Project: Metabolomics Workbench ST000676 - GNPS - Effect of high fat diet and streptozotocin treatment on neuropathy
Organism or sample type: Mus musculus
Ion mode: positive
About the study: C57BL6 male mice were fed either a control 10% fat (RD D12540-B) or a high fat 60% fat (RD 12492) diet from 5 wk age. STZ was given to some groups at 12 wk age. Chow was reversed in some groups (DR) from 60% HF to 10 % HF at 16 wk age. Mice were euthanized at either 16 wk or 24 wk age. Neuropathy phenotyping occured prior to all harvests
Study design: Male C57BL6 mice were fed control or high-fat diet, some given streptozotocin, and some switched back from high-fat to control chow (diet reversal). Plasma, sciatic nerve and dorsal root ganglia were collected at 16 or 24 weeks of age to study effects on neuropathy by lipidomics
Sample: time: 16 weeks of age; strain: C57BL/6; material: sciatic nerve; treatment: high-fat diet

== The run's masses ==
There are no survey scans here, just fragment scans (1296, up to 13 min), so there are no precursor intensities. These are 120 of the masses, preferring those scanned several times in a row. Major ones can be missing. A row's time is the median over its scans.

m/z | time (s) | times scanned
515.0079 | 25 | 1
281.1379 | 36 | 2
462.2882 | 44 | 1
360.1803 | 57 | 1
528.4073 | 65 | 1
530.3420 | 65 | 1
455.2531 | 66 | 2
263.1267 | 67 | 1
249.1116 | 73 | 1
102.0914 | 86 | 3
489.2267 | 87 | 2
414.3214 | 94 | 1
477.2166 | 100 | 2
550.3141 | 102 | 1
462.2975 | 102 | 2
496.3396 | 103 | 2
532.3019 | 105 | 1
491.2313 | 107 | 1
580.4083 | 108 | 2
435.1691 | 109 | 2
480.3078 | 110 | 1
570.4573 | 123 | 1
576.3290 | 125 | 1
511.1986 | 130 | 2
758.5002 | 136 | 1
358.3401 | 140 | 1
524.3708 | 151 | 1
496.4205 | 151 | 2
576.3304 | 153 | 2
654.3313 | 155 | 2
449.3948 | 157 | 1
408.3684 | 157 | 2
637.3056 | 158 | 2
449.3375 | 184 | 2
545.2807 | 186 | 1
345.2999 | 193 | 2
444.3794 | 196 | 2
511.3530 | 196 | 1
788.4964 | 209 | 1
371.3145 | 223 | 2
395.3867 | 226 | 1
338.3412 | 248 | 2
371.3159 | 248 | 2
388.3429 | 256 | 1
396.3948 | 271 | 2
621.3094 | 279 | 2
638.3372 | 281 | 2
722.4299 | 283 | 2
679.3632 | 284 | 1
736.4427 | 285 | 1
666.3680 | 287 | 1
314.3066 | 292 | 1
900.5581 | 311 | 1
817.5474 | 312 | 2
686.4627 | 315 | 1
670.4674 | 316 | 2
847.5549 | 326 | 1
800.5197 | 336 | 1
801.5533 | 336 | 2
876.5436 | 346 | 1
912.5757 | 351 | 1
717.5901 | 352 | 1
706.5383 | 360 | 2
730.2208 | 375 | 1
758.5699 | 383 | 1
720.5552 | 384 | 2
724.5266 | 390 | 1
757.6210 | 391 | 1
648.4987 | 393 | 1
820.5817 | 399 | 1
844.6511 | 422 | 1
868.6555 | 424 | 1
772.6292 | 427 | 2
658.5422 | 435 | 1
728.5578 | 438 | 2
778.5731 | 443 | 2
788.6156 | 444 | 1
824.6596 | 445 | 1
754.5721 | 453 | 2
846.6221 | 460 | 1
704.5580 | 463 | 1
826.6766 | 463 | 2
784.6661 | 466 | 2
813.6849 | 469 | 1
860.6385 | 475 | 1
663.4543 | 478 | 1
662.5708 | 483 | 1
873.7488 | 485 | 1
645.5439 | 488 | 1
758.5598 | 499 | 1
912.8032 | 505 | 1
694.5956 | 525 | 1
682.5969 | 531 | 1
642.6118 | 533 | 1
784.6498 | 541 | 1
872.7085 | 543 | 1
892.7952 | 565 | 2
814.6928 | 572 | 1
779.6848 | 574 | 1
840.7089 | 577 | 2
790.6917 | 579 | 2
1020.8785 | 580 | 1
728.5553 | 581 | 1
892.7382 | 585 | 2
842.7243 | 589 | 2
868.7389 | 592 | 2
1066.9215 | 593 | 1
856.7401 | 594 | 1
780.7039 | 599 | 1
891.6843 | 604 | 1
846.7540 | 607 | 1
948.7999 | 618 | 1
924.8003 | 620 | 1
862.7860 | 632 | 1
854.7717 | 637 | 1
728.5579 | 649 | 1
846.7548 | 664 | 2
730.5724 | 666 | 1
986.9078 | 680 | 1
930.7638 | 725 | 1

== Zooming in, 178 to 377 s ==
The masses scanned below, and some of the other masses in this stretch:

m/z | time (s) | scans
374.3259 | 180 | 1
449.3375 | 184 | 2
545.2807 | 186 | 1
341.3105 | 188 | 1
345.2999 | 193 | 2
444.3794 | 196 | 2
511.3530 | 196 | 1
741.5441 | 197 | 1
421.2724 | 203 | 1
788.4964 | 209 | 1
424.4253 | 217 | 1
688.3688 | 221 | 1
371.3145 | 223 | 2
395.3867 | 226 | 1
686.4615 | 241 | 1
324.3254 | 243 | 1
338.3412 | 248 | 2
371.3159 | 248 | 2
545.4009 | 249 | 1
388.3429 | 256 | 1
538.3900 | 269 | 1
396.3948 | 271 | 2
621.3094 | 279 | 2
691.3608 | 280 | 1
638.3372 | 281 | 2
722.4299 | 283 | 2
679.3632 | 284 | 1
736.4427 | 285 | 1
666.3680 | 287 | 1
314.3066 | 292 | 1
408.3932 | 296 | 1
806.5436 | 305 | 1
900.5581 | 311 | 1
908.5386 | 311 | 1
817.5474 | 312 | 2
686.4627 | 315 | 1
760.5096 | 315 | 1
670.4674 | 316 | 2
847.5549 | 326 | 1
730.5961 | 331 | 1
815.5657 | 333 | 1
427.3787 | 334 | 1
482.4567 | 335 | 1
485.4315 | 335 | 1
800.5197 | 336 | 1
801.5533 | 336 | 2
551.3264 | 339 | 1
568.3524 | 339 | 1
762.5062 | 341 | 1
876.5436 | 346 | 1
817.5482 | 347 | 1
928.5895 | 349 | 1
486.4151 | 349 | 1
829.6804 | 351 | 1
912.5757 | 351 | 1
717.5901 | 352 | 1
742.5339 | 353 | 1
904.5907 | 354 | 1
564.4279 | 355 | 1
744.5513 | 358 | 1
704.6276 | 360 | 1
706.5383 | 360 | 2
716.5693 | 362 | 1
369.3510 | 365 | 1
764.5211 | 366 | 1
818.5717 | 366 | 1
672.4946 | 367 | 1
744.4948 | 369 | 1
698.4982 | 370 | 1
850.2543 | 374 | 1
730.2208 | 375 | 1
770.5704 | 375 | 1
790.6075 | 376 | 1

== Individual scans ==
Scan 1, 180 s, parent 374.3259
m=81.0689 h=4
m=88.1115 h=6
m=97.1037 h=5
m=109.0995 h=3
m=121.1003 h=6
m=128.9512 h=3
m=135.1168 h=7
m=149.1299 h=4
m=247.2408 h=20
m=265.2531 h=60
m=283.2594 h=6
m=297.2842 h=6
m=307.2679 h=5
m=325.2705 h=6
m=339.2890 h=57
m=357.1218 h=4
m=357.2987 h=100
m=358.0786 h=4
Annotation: Peaks explained: 357.2987 C21H41O4+, 339.2890 C21H39O3+, 265.2531 C18H33O+, 247.2408 C18H31+, 135.1168 C10H15+, 121.1003 C9H13+. The ion is C21H44NO4+. Class: Glycerolipids.

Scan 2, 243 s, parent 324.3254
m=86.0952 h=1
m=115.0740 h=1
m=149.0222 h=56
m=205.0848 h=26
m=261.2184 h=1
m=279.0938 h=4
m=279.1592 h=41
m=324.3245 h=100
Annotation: Best ion formula, uncertain: C21H42NO+. This ion alone may not settle the call.

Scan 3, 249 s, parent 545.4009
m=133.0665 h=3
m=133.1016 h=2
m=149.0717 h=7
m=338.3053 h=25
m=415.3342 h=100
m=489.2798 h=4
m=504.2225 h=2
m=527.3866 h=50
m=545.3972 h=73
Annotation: Assigned product ions: 527.3866 C29H55N2O4S+, 415.3342 C23H47N2O2S+. Ion C29H57N2O5S+, likely [M+H]+ of C29H56N2O5S; structure open.
Chance of each structure for C29H56N2O5S [M+H]+:
  CCCCCCCCCCCCCCCCCC(=O)SCCNC(=O)CCNC(=O)C(O)C(C)(C)CO (in silico) (17%)
  none of these (83%)

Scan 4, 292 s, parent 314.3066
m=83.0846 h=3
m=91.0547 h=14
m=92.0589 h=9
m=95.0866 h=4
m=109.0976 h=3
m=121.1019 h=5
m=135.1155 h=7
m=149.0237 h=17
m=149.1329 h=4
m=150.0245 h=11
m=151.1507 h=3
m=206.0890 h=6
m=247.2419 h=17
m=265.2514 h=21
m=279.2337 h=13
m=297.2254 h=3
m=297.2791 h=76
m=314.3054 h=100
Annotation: The ion is C19H40NO2+.

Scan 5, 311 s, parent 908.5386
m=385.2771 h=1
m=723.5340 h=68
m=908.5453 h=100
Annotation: [M+H]+ of PS 46:12, C52H78NO10P (rule-based lipid annotation).

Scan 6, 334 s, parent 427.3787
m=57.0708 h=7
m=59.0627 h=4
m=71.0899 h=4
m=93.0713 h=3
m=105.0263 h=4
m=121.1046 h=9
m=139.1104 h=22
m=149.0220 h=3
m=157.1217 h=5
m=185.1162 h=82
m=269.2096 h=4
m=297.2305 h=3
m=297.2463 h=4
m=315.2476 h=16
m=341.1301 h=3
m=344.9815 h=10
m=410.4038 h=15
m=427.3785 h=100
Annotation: Ion C26H51O4+, likely [M+H]+ of C26H50O4; structure open. Class: Fatty Acyls. This scan alone may not settle the call.
Chance of each structure for C26H50O4 [M+H]+:
  Dioctyl sebacate, CCCCCCCCOC(=O)CCCCCCCCC(=O)OCCCCCCCC (8%)
  bis (2ethylhexyl) sebacate, CCCCC(CC)COC(=O)CCCCCCCCC(=O)OCC(CC)CCCC (6%)
  none of these (86%)

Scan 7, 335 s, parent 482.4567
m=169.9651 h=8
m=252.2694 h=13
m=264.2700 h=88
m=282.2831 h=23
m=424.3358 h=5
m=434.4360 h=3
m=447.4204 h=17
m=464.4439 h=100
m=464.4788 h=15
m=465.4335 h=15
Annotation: Precursor loses H2O to 464.4439, H2O + NH3 to 447.4204. The ion is C30H60NO3+. This scan alone may not settle the call.

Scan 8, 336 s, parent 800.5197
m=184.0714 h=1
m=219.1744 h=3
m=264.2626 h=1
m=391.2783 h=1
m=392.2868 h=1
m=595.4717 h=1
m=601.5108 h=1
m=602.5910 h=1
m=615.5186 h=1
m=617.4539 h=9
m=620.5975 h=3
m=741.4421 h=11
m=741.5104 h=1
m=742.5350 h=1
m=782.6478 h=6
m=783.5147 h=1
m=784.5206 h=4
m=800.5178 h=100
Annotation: Precursor loses C3H9N to 741.4421. Assigned product ions: 741.4421 C41H67NaO8P+, 219.1744 C15H23O+. Likely the lipid PC 36:6 (C44H76NO8P, [M+Na]+).

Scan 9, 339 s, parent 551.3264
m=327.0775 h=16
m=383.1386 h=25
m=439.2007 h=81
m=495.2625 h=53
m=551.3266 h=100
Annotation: Precursor loses C4H8 to 495.2625. Fragments: 495.2625 C30H40O4P+, 439.2007 C26H32O4P+, 383.1386 C22H24O4P+, 327.0775 C18H16O4P+. [M+H]+ of C34H47O4P; best candidate, uncertain: bis(2,4-ditert-butylphenyl) phenyl phosphate, CC(C)(C)c1ccc(OP(=O)(Oc2ccccc2)Oc2ccc(C(C)(C)C)cc2C(C)(C)C)c(C(C)(C)C)c1. Class: Organic phosphoric acids and derivatives.
Chance of each structure for C34H47O4P [M+H]+:
  bis(2,4-ditert-butylphenyl) phenyl phosphate, CC(C)(C)c1ccc(OP(=O)(Oc2ccccc2)Oc2ccc(C(C)(C)C)cc2C(C)(C)C)c(C(C)(C)C)c1 (55%)
  none of these (45%)

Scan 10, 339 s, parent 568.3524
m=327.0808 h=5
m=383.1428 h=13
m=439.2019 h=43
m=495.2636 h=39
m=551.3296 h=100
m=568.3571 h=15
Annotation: Elutes with scan 9, and together they fit one molecule, C34H47O4P, as [M+H]+ there and [M+NH4]+ here. That would make the ion C34H51NO4P+.
Chance of each structure for C34H47O4P [M+NH4]+:
  bis(2,4-ditert-butylphenyl) phenyl phosphate, CC(C)(C)c1ccc(OP(=O)(Oc2ccccc2)Oc2ccc(C(C)(C)C)cc2C(C)(C)C)c(C(C)(C)C)c1 (22%)
  CC(C)(C)c1ccc(OP(=O)(Oc2ccc(C(C)(C)C)cc2)Oc2ccc(C(C)(C)C)cc2C(C)(C)C)cc1 (in silico) (12%)
  none of these (66%)

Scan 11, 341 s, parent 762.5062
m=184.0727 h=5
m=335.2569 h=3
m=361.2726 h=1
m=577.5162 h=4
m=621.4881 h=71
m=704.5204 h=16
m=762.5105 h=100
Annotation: Peaks explained: 621.4881 C41H65O4+, 577.5162 C37H69O4+, 335.2569 C21H35O3+, 184.0727 C5H15NO4P+. Precursor ion composition C43H73NO8P+; no structure assigned.

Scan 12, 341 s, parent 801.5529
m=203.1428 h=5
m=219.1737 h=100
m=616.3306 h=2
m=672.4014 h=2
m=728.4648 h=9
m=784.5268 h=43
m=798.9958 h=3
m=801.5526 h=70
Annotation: Precursor loses NH3 to 784.5268. Fragment formulas: 784.5268 C48H70N3O6+, 728.4648 C44H62N3O6+, 219.1737 C15H23O+, 203.1428 C14H19O+. [M+NH4]+ of C48H69N3O6; best candidate, uncertain: Irganox 3114, CC(C)(C)c1cc(Cn2c(=O)n(Cc3cc(C(C)(C)C)c(O)c(C(C)(C)C)c3)c(=O)n(Cc3cc(C(C)(C)C)c(O)c(C(C)(C)C)c3)c2=O)cc(C(C)(C)C)c1O. Class: Benzene and substituted derivatives.
Chance of each structure for C48H69N3O6 [M+NH4]+:
  Irganox 3114, CC(C)(C)c1cc(Cn2c(=O)n(Cc3cc(C(C)(C)C)c(O)c(C(C)(C)C)c3)c(=O)n(Cc3cc(C(C)(C)C)c(O)c(C(C)(C)C)c3)c2=O)cc(C(C)(C)C)c1O (66%)
  none of these (34%)

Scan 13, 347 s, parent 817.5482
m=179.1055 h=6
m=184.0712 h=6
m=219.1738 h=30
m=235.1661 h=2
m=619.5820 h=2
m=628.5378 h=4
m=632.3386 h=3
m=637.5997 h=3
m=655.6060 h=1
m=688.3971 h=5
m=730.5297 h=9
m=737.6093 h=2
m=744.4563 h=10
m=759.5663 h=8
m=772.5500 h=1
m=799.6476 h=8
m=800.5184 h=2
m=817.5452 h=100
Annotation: Fragment formulas: 800.5184 C48H70N3O7+, 744.4563 C44H62N3O7+, 688.3971 C40H54N3O7+, 219.1738 C15H23O+, 184.0712 C7H10N3O3+, 179.1055 C11H15O2+. The ion is C48H73N4O7+.
Chance of each structure for C48H69N3O7 [M+NH4]+:
  CC(C)(C)c1cc(Cn2c(=O)n(Cc3cc(C(C)(C)C)c(O)c(C(C)(C)C)c3)c(=O)n(Cc3cc(C(C)(C)C)c(O)c(C(C)(C)CO)c3)c2=O)cc(C(C)(C)C)c1O (in silico) (8%)
  CC(C)(C)c1cc(Cn2c(=O)n(Cc3cc(C(C)(C)C)c(O)c(C(C)(C)C)c3)c(=O)n(Cc3cc(C(C)(C)C)c(O)c(C(C)(C)C)c3O)c2=O)cc(C(C)(C)C)c1O (in silico) (6%)
  none of these (86%)

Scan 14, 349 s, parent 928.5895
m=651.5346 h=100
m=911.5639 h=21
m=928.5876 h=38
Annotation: Precursor loses NH3 to 911.5639. Fragments: 911.5639 C49H84O13P+, 651.5346 C43H71O4+. A weak lead: PI 40:6, C49H83O13P, [M+NH4]+.

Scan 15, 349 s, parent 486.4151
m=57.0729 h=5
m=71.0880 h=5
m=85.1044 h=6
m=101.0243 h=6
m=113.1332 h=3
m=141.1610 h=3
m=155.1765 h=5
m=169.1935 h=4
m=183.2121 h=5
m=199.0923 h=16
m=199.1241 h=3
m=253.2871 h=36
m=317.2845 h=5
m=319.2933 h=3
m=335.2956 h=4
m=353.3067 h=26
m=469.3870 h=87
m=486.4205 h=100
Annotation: Precursor loses NH3 to 469.3870. Ranked ion formulas (unconfirmed): C28H56NO5+ 0.66. Top candidate: [M+NH4]+ of C28H52O5. If C28H56NO5+: assigned product ions: 469.3870 C28H53O5+, 253.2871 C18H37+.

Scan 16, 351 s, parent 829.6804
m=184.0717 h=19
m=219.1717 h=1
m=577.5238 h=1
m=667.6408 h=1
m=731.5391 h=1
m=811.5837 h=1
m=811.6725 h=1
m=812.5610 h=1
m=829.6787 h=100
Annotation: Ion C47H94N2O7P+, likely [M+H]+ of C47H93N2O7P; structure open. Class: Sphingolipids.

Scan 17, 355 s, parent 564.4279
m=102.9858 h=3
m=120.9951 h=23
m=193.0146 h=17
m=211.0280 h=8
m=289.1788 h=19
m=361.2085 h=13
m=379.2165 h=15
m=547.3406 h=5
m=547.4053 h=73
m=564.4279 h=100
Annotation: The ion is C30H62NO6S+. This scan alone may not settle the call.

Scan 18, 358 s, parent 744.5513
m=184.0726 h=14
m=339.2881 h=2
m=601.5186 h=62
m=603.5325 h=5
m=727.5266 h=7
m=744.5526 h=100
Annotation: Assigned product ions: 601.5186 C39H69O4+, 184.0726 C5H15NO4P+. Best ion formula, uncertain: C41H79NO8P+. Class: Glycerophospholipids.

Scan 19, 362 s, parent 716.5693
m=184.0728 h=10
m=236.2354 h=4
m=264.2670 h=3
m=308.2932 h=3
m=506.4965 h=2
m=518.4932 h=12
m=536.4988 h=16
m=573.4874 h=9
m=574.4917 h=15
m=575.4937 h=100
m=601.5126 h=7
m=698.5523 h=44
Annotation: Peaks explained: 698.5523 C40H76NO8+, 573.4874 C37H65O4+, 518.4932 C34H64NO2+, 236.2354 C16H30N+. The ion is C40H78NO9+.

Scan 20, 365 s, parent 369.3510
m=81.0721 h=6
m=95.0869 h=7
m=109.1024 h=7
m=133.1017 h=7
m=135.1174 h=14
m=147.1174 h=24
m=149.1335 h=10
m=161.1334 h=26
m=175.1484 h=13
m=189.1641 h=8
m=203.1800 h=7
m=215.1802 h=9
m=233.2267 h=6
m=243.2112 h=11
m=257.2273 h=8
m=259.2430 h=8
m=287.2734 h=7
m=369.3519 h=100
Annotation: Best ion formula, uncertain: C27H45+. Possibly formed in the source.

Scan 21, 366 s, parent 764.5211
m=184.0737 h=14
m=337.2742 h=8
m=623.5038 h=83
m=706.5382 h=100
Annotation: Precursor loses C2H8NO4P to 623.5038. The ion is C43H75NO8P+.

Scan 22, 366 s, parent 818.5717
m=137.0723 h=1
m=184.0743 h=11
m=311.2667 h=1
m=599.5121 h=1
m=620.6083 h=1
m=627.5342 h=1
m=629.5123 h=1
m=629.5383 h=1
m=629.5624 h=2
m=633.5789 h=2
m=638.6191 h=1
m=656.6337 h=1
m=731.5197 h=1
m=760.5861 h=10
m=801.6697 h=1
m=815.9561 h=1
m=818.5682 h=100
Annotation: Best ion formula, uncertain: C47H81NO8P+. This scan alone may not settle the call.

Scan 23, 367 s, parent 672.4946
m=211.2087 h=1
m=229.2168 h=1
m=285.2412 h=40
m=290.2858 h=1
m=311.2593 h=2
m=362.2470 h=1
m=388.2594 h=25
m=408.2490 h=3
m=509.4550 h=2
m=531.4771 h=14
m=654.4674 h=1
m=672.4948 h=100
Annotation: Precursor loses C2H8NO4P to 531.4771. Assigned ions: 531.4771 C35H63O3+, 388.2594 C20H39NO4P+, 285.2412 C17H33O3+. A weak lead: PE O-32:3, C37H70NO7P, [M+H]+.

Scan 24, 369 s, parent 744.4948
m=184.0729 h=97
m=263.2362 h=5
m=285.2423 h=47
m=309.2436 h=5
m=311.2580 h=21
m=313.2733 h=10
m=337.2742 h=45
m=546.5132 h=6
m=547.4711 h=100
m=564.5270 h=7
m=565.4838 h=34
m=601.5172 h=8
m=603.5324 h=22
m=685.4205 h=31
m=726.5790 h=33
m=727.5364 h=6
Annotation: Precursor loses C3H9N to 685.4205. Ranked ion formulas (unconfirmed): C41H72NNaO7P+ 0.34.

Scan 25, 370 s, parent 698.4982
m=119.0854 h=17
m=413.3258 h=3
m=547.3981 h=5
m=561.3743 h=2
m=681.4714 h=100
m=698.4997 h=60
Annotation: Assigned ions: 681.4714 C42H65O7+, 547.3981 C33H55O6+, 119.0854 C9H11+. Best ion formula, uncertain: C42H68NO7+.

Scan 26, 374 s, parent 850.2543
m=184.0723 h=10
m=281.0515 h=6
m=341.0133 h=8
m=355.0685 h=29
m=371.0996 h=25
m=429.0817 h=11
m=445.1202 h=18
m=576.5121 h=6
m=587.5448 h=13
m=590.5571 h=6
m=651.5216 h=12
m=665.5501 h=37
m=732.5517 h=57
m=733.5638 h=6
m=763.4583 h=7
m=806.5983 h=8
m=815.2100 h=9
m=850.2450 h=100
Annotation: Reads as siloxane background ion. This scan alone may not settle the call.

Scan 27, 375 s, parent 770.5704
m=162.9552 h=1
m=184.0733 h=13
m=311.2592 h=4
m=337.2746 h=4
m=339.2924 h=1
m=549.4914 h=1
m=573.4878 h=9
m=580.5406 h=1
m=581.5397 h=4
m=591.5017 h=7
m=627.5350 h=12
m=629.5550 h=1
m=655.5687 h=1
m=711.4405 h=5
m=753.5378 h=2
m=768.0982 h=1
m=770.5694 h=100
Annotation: Best ion formula, uncertain: C43H81NO8P+. This scan alone may not settle the call.

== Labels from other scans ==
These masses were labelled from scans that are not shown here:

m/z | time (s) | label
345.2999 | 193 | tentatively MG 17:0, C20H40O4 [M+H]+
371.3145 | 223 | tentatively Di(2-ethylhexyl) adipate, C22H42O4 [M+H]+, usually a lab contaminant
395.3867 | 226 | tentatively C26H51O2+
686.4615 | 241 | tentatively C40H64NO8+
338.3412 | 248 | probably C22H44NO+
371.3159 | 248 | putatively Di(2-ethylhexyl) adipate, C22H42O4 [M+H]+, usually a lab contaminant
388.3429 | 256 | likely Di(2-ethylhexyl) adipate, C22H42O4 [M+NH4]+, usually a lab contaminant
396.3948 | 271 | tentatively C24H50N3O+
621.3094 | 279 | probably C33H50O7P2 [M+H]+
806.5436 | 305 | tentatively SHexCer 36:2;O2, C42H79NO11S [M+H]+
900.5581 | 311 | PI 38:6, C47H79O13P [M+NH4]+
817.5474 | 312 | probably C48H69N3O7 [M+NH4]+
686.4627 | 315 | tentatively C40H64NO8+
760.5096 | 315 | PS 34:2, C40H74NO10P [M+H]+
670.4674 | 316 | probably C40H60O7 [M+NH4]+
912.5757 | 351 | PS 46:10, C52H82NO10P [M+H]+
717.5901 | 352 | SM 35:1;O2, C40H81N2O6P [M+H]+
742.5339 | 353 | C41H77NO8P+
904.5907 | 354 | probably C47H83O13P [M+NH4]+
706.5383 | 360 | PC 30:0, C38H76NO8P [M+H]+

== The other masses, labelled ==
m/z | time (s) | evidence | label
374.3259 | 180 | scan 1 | C21H44NO4+
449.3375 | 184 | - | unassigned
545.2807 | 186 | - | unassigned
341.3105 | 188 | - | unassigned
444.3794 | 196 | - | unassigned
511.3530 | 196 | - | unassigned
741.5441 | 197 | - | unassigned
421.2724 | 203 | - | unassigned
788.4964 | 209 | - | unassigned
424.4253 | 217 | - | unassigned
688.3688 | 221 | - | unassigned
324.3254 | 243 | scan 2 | tentatively C21H42NO+
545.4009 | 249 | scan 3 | probably C29H56N2O5S [M+H]+
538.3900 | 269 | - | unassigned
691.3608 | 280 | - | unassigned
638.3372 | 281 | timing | probably [M+NH4]+ of the molecule that gives 621.3094 (C33H50O7P2)
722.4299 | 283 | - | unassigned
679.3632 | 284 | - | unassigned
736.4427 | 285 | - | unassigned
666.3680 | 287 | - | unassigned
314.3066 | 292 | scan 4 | C19H40NO2+
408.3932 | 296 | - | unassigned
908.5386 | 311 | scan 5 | PS 46:12, C52H78NO10P [M+H]+
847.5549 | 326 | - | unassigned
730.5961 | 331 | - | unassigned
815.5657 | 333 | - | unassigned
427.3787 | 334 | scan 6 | probably C26H50O4 [M+H]+
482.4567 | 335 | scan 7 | probably C30H60NO3+
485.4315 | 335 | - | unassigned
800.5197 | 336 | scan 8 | likely PC 36:6, C44H76NO8P [M+Na]+
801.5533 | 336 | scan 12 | tentatively Irganox 3114, C48H69N3O6 [M+NH4]+, usually a lab contaminant
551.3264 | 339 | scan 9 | tentatively bis(2,4-ditert-butylphenyl) phenyl phosphate, C34H47O4P [M+H]+, usually a lab contaminant
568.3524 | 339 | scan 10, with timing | probably [M+NH4]+ of the molecule that gives 551.3264 (tentatively bis(2,4-ditert-butylphenyl) phenyl phosphate), usually a lab contaminant
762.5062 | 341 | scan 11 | C43H73NO8P+
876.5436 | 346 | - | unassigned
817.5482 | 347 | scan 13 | C48H73N4O7+
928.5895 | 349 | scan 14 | tentatively PI 40:6, C49H83O13P [M+NH4]+
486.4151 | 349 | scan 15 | unassigned
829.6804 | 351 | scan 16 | probably C47H93N2O7P [M+H]+
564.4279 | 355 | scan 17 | probably C30H62NO6S+
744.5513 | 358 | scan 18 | tentatively C41H79NO8P+
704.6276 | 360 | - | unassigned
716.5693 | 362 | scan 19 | probably C40H78NO9+
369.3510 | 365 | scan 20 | tentatively C27H45+
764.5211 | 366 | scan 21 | probably C43H75NO8P+
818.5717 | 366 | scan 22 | tentatively C47H81NO8P+
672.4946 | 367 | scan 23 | tentatively PE O-32:3, C37H70NO7P [M+H]+
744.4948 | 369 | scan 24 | unassigned
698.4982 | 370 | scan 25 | tentatively C42H68NO7+
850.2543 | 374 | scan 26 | probably a siloxane background ion
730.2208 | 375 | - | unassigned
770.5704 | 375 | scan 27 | tentatively C43H81NO8P+
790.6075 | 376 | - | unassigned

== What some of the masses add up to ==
- At 279 s, 2 masses probably come from one molecule, C33H50O7P2: 621.3094 [M+H]+ and 638.3372 [M+NH4]+.
- At 339 s, 2 masses probably come from one molecule, tentatively bis(2,4-ditert-butylphenyl) phenyl phosphate (C34H47O4P), usually a lab contaminant: 551.3264 [M+H]+ and 568.3524 [M+NH4]+.